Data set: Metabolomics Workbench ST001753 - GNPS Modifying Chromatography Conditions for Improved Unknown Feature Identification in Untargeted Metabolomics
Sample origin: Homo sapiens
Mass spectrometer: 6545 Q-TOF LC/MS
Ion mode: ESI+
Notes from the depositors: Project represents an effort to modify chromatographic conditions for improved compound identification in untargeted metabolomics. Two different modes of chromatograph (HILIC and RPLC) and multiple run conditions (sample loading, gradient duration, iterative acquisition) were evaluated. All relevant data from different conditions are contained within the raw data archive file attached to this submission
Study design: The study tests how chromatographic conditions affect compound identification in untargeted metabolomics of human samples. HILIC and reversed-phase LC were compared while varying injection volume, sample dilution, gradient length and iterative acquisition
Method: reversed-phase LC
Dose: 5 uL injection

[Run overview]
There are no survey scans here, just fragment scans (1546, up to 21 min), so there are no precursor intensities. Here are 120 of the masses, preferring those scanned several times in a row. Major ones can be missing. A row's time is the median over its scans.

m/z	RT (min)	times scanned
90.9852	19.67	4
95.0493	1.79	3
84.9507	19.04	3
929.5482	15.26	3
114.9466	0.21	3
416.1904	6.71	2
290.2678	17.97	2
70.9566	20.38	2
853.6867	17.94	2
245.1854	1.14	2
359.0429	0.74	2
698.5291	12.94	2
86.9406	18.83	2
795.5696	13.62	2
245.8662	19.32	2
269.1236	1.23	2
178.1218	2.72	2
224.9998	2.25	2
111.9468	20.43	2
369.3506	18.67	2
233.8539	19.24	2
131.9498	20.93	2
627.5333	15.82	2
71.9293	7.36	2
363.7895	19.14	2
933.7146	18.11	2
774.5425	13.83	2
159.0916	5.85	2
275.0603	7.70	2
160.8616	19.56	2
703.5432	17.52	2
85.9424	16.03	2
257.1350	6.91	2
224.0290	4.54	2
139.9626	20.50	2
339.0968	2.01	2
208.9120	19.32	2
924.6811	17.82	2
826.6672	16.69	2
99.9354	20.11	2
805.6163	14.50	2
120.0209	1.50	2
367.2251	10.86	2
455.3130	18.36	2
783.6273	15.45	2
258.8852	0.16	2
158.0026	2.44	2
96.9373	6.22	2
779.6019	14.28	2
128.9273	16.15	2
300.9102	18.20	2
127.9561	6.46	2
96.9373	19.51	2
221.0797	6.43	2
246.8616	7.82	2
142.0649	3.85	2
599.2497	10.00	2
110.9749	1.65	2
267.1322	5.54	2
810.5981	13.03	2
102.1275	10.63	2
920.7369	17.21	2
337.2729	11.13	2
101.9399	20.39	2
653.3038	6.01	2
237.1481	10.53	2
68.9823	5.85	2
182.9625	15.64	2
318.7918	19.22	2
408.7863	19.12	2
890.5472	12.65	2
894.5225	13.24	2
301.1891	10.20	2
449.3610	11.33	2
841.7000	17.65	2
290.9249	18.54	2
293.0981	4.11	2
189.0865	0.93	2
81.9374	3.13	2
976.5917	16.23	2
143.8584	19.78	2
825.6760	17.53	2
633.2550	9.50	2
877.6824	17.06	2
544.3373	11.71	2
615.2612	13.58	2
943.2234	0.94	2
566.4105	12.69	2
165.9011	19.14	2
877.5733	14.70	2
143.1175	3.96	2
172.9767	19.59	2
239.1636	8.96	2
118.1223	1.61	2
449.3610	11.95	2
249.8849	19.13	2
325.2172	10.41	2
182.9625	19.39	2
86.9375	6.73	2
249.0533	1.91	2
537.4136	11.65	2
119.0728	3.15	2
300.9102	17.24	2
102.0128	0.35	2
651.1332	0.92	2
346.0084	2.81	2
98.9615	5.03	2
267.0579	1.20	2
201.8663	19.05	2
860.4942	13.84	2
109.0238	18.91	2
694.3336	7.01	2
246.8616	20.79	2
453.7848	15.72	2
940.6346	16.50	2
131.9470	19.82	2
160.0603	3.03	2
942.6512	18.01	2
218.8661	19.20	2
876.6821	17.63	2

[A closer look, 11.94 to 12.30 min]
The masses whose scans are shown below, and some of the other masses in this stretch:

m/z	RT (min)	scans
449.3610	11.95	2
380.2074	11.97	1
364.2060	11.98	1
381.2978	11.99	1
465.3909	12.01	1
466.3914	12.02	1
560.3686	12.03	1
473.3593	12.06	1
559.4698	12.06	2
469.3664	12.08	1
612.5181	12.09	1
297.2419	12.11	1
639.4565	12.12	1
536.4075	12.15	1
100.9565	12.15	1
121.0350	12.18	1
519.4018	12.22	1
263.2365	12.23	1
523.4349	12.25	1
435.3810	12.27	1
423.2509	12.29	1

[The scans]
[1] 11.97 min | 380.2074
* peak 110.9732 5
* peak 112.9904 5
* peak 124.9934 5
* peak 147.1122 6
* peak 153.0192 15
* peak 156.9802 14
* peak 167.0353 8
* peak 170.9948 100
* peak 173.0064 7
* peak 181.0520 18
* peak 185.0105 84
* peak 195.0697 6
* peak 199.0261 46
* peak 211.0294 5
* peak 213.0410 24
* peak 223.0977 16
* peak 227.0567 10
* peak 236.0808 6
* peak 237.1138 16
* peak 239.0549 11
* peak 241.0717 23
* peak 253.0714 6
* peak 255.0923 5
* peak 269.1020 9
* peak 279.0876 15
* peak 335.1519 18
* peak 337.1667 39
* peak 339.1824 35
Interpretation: Probably not a sample metabolite as such: iron adduct ion, FeC16H38NO5+.

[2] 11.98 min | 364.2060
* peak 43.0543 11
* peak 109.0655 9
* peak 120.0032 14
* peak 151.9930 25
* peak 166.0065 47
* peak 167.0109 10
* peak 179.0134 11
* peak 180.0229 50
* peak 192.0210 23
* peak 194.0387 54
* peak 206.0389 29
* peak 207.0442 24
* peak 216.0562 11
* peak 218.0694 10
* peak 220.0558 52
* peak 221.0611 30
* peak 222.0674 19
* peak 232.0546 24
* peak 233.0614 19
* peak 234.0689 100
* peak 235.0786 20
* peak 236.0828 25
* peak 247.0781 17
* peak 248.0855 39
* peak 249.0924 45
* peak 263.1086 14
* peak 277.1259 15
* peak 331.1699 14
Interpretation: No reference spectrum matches. No formula scored well. Small ions: 43.0543 C3H7+.

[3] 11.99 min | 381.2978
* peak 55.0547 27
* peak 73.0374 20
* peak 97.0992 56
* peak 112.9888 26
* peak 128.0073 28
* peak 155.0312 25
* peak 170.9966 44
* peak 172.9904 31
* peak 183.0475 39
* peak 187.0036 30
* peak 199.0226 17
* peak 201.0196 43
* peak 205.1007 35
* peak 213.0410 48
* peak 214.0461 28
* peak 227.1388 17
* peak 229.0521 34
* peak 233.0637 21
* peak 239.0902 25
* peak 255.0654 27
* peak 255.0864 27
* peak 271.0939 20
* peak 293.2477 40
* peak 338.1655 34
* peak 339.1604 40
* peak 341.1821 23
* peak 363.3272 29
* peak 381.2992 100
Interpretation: Ion formula probably C23H41O4+. Possibly formed in the source. Some main peaks are unassigned, so the spectrum may be mixed.

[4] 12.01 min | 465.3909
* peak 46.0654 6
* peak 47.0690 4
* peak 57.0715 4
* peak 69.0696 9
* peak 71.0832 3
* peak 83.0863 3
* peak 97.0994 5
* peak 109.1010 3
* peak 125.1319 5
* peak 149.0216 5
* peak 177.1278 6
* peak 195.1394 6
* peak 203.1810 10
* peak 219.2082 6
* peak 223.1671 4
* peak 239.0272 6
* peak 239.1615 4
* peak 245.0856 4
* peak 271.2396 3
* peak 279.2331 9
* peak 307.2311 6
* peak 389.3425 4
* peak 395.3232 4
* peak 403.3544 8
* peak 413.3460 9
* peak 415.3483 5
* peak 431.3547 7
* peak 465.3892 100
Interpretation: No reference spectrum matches. No formula scored well. Small ions: 125.1319 C9H17+, 109.1010 C8H13+, 69.0696 C5H9+, 46.0654 C2H8N+.

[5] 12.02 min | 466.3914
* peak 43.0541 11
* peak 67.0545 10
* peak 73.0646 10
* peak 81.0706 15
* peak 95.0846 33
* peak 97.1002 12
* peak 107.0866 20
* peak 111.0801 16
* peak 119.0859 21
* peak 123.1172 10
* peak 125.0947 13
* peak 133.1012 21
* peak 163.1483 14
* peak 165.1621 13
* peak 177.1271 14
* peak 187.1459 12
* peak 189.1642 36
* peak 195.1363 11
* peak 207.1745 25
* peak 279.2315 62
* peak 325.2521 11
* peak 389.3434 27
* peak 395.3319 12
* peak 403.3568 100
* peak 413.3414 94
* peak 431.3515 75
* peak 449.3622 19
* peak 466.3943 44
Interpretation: Ion formula probably C28H52NO4+.
Peak assignments:
43.0541 C3H7+
67.0545 C5H7+
73.0646 C4H9O+
81.0706 C6H9+
95.0846 C7H11+
97.1002 C7H13+
111.0801 C7H11O+
119.0859 C9H11+
123.1172 C9H15+
125.0947 C8H13O+
133.1012 C10H13+
163.1483 C12H19+
165.1621 C12H21+
177.1271 C12H17O+
187.1459 C14H19+
195.1363 C12H19O2+
207.1745 C14H23O+
279.2315 C18H31O2+
403.3568 C27H47O2+
413.3414 C28H45O2+
431.3515 C28H47O3+
449.3622 C28H49O4+

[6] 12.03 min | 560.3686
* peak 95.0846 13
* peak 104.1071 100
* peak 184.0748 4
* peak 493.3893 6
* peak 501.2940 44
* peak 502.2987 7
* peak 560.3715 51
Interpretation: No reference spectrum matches. No formula scored well. Mass differences fit C3H9N to 501.2940. Small ions: 104.1071 C5H14NO+, 95.0846 C7H11+.

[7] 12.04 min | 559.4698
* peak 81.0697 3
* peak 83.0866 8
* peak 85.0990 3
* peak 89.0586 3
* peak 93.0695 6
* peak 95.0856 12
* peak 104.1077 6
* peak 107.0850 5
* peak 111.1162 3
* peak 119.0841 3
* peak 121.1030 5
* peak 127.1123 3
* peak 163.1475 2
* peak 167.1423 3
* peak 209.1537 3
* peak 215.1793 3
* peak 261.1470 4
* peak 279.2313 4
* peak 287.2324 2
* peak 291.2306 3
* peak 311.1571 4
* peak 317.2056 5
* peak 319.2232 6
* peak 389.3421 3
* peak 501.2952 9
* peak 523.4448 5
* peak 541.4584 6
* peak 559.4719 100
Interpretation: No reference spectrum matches. No formula scored well. Mass differences fit H2O to 541.4584, 2 H2O to 523.4448. Small ions: 163.1475 C12H19+, 111.1162 C8H15+, 107.0850 C8H11+, 95.0856 C7H11+, 93.0695 C7H9+, 89.0586 C4H9O2+, 81.0697 C6H9+.

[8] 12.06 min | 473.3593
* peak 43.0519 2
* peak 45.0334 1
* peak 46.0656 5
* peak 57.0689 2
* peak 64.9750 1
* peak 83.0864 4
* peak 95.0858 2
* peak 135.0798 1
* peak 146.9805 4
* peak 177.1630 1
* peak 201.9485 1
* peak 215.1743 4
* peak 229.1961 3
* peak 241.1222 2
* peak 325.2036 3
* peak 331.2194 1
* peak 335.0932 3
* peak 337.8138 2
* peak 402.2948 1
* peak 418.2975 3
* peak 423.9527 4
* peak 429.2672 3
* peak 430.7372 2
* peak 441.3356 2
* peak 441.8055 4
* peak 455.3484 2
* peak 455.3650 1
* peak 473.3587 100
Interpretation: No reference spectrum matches. No formula scored well. Mass differences fit H2O to 455.3484. Small ions: 95.0858 C7H11+, 57.0689 C4H9+, 46.0656 C2H8N+, 45.0334 C2H5O+.

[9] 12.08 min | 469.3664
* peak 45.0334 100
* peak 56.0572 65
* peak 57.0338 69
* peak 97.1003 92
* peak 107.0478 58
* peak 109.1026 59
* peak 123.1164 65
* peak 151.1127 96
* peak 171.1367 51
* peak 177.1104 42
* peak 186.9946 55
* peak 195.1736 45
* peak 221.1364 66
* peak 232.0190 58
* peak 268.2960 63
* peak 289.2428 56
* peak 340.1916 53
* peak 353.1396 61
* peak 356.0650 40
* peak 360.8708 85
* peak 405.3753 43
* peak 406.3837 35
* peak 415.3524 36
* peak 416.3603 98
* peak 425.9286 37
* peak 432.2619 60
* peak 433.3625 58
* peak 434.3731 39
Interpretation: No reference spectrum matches. No formula scored well. Small ions: 123.1164 C9H15+, 97.1003 C7H13+, 57.0338 C3H5O+, 45.0334 C2H5O+.

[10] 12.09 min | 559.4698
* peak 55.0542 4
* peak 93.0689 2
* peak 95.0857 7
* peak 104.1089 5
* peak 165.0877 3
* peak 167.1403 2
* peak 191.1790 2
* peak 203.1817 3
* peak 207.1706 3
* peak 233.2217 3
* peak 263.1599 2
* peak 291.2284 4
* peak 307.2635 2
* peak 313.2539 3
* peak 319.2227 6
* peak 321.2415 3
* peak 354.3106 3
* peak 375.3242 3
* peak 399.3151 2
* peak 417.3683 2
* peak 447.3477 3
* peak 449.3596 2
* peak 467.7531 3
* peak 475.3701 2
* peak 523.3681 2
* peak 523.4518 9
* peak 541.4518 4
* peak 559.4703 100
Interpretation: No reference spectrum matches. Tentative formulas, best first: C36H63O4+ 0.20. Small ions: 95.0857 C7H11+, 93.0689 C7H9+, 55.0542 C4H7+.

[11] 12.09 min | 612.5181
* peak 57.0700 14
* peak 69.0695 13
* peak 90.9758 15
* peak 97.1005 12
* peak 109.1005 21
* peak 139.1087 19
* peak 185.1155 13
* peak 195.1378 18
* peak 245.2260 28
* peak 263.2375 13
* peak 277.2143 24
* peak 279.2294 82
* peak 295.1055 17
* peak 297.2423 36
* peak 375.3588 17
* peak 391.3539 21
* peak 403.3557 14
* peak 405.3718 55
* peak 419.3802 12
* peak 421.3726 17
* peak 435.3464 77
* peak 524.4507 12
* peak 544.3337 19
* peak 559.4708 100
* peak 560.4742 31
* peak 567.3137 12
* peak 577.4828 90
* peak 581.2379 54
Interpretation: Ion C36H70NO6+, likely [M+NH4]+ of C36H66O6; structure open.
Peak assignments:
57.0700 C4H9+
69.0695 C5H9+
97.1005 C7H13+
109.1005 C8H13+
185.1155 C10H17O3+
195.1378 C12H19O2+
245.2260 C18H29+
277.2143 C18H29O2+
279.2294 C18H31O2+
297.2423 C18H33O3+
375.3588 C26H47O+
391.3539 C26H47O2+
405.3718 C27H49O2+
559.4708 C36H63O4+
577.4828 C36H65O5+

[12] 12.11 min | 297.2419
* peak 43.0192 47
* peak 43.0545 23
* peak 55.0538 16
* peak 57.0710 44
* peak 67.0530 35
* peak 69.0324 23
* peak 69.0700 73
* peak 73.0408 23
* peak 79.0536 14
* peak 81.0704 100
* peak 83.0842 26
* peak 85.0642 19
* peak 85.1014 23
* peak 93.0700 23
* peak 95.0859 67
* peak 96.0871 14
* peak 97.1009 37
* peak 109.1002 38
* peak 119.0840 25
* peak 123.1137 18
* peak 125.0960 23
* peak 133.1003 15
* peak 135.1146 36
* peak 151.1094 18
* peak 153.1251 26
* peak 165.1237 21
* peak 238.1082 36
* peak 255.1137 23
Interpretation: Composition C18H33O3+; not identified further.
Peak assignments:
43.0545 C3H7+
55.0538 C4H7+
67.0530 C5H7+
69.0324 C4H5O+
69.0700 C5H9+
79.0536 C6H7+
81.0704 C6H9+
83.0842 C6H11+
85.0642 C5H9O+
85.1014 C6H13+
93.0700 C7H9+
95.0859 C7H11+
97.1009 C7H13+
109.1002 C8H13+
119.0840 C9H11+
125.0960 C8H13O+
133.1003 C10H13+

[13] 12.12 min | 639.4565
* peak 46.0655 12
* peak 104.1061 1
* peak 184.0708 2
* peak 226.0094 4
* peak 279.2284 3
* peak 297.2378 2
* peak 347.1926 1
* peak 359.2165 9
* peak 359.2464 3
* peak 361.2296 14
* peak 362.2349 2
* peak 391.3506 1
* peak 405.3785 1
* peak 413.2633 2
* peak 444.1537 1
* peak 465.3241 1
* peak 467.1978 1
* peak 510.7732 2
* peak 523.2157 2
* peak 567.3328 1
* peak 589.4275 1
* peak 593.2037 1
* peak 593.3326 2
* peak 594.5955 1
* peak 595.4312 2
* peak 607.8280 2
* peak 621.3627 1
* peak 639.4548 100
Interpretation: Appears at about the same time as scan 11, and the two masses fit one molecule, C36H66O6, as [M+NH4]+ there and [M+2Na-H]+ here. Going by this scan only: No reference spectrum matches. No formula scored well. Small ions: 104.1061 C5H14NO+, 46.0655 C2H8N+.

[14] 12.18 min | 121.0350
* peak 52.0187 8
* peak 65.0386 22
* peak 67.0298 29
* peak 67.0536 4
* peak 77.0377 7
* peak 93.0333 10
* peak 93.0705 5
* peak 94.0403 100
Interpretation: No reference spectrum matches. No formula scored well.

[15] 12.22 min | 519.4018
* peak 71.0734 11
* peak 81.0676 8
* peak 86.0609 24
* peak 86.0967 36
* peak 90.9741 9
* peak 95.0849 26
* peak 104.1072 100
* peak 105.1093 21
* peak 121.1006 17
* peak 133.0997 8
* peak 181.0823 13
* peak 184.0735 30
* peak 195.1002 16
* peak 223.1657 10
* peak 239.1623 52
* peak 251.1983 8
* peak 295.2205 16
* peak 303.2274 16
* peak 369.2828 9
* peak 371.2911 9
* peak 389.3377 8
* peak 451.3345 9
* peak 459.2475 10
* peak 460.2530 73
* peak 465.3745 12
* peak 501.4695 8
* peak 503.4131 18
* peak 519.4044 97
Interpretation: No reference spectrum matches. No formula scored well. Small ions: 121.1006 C9H13+, 104.1072 C5H14NO+, 95.0849 C7H11+, 86.0967 C5H12N+.

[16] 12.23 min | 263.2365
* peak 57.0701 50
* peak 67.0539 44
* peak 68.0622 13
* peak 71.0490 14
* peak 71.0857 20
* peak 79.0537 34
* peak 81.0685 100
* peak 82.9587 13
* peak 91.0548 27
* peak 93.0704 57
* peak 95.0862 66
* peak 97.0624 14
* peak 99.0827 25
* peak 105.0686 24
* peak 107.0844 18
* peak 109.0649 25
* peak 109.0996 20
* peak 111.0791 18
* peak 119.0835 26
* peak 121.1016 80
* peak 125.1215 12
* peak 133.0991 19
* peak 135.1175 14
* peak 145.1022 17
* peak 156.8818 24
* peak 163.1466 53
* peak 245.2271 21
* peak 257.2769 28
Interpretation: Composition C18H31O+; not identified further.
Peak assignments:
57.0701 C4H9+
67.0539 C5H7+
71.0490 C4H7O+
71.0857 C5H11+
79.0537 C6H7+
81.0685 C6H9+
91.0548 C7H7+
93.0704 C7H9+
95.0862 C7H11+
105.0686 C8H9+
107.0844 C8H11+
109.0649 C7H9O+
109.0996 C8H13+
111.0791 C7H11O+
121.1016 C9H13+
163.1466 C12H19+

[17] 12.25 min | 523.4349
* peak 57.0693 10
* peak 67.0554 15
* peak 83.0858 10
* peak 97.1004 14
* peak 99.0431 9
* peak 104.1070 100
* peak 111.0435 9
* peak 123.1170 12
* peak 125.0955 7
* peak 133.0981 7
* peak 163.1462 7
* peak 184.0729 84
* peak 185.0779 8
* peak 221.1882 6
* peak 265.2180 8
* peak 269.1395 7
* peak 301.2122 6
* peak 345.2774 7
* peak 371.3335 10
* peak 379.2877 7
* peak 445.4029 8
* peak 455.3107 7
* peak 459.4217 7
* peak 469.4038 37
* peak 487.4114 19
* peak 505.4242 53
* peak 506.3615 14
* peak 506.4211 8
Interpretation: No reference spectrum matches. No formula scored well. Mass differences fit 2 H2O to 487.4114. Small ions: 123.1170 C9H15+, 104.1070 C5H14NO+, 97.1004 C7H13+, 83.0858 C6H11+, 57.0693 C4H9+.

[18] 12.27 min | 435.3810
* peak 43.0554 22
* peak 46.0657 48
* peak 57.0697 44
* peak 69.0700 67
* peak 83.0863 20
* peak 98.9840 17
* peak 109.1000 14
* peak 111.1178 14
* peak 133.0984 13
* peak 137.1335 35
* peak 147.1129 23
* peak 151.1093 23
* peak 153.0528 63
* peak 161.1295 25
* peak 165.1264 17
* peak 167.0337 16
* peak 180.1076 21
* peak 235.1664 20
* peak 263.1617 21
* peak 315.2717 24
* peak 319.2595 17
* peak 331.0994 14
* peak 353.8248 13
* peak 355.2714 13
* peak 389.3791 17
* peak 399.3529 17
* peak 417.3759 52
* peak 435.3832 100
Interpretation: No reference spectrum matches. No formula scored well. Small ions: 109.1000 C8H13+, 69.0700 C5H9+, 57.0697 C4H9+, 46.0657 C2H8N+.

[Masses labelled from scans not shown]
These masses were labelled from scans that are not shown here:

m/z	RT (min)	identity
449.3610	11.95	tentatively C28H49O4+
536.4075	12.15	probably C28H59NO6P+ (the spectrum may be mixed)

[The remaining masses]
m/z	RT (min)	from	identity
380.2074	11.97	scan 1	probably an iron adduct ion
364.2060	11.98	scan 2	unassigned
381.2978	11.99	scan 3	tentatively C23H41O4+ (the spectrum may be mixed)
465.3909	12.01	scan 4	unassigned
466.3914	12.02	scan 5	tentatively C28H52NO4+
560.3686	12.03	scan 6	unassigned
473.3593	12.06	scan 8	unassigned
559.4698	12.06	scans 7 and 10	unassigned
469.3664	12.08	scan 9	unassigned
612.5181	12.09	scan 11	probably C36H66O6 [M+NH4]+
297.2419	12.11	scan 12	C18H33O3+
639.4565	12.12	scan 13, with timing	probably [M+2Na-H]+ of the molecule that gives 612.5181 (C36H66O6)
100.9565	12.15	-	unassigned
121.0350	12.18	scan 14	unassigned
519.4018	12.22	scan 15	unassigned
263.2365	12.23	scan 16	C18H31O+
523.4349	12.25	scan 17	unassigned
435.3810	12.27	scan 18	unassigned
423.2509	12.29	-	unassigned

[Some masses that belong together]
- At 12.09 min, 2 masses probably come from one molecule, C36H66O6: 612.5181 [M+NH4]+ and 639.4565 [M+2Na-H]+.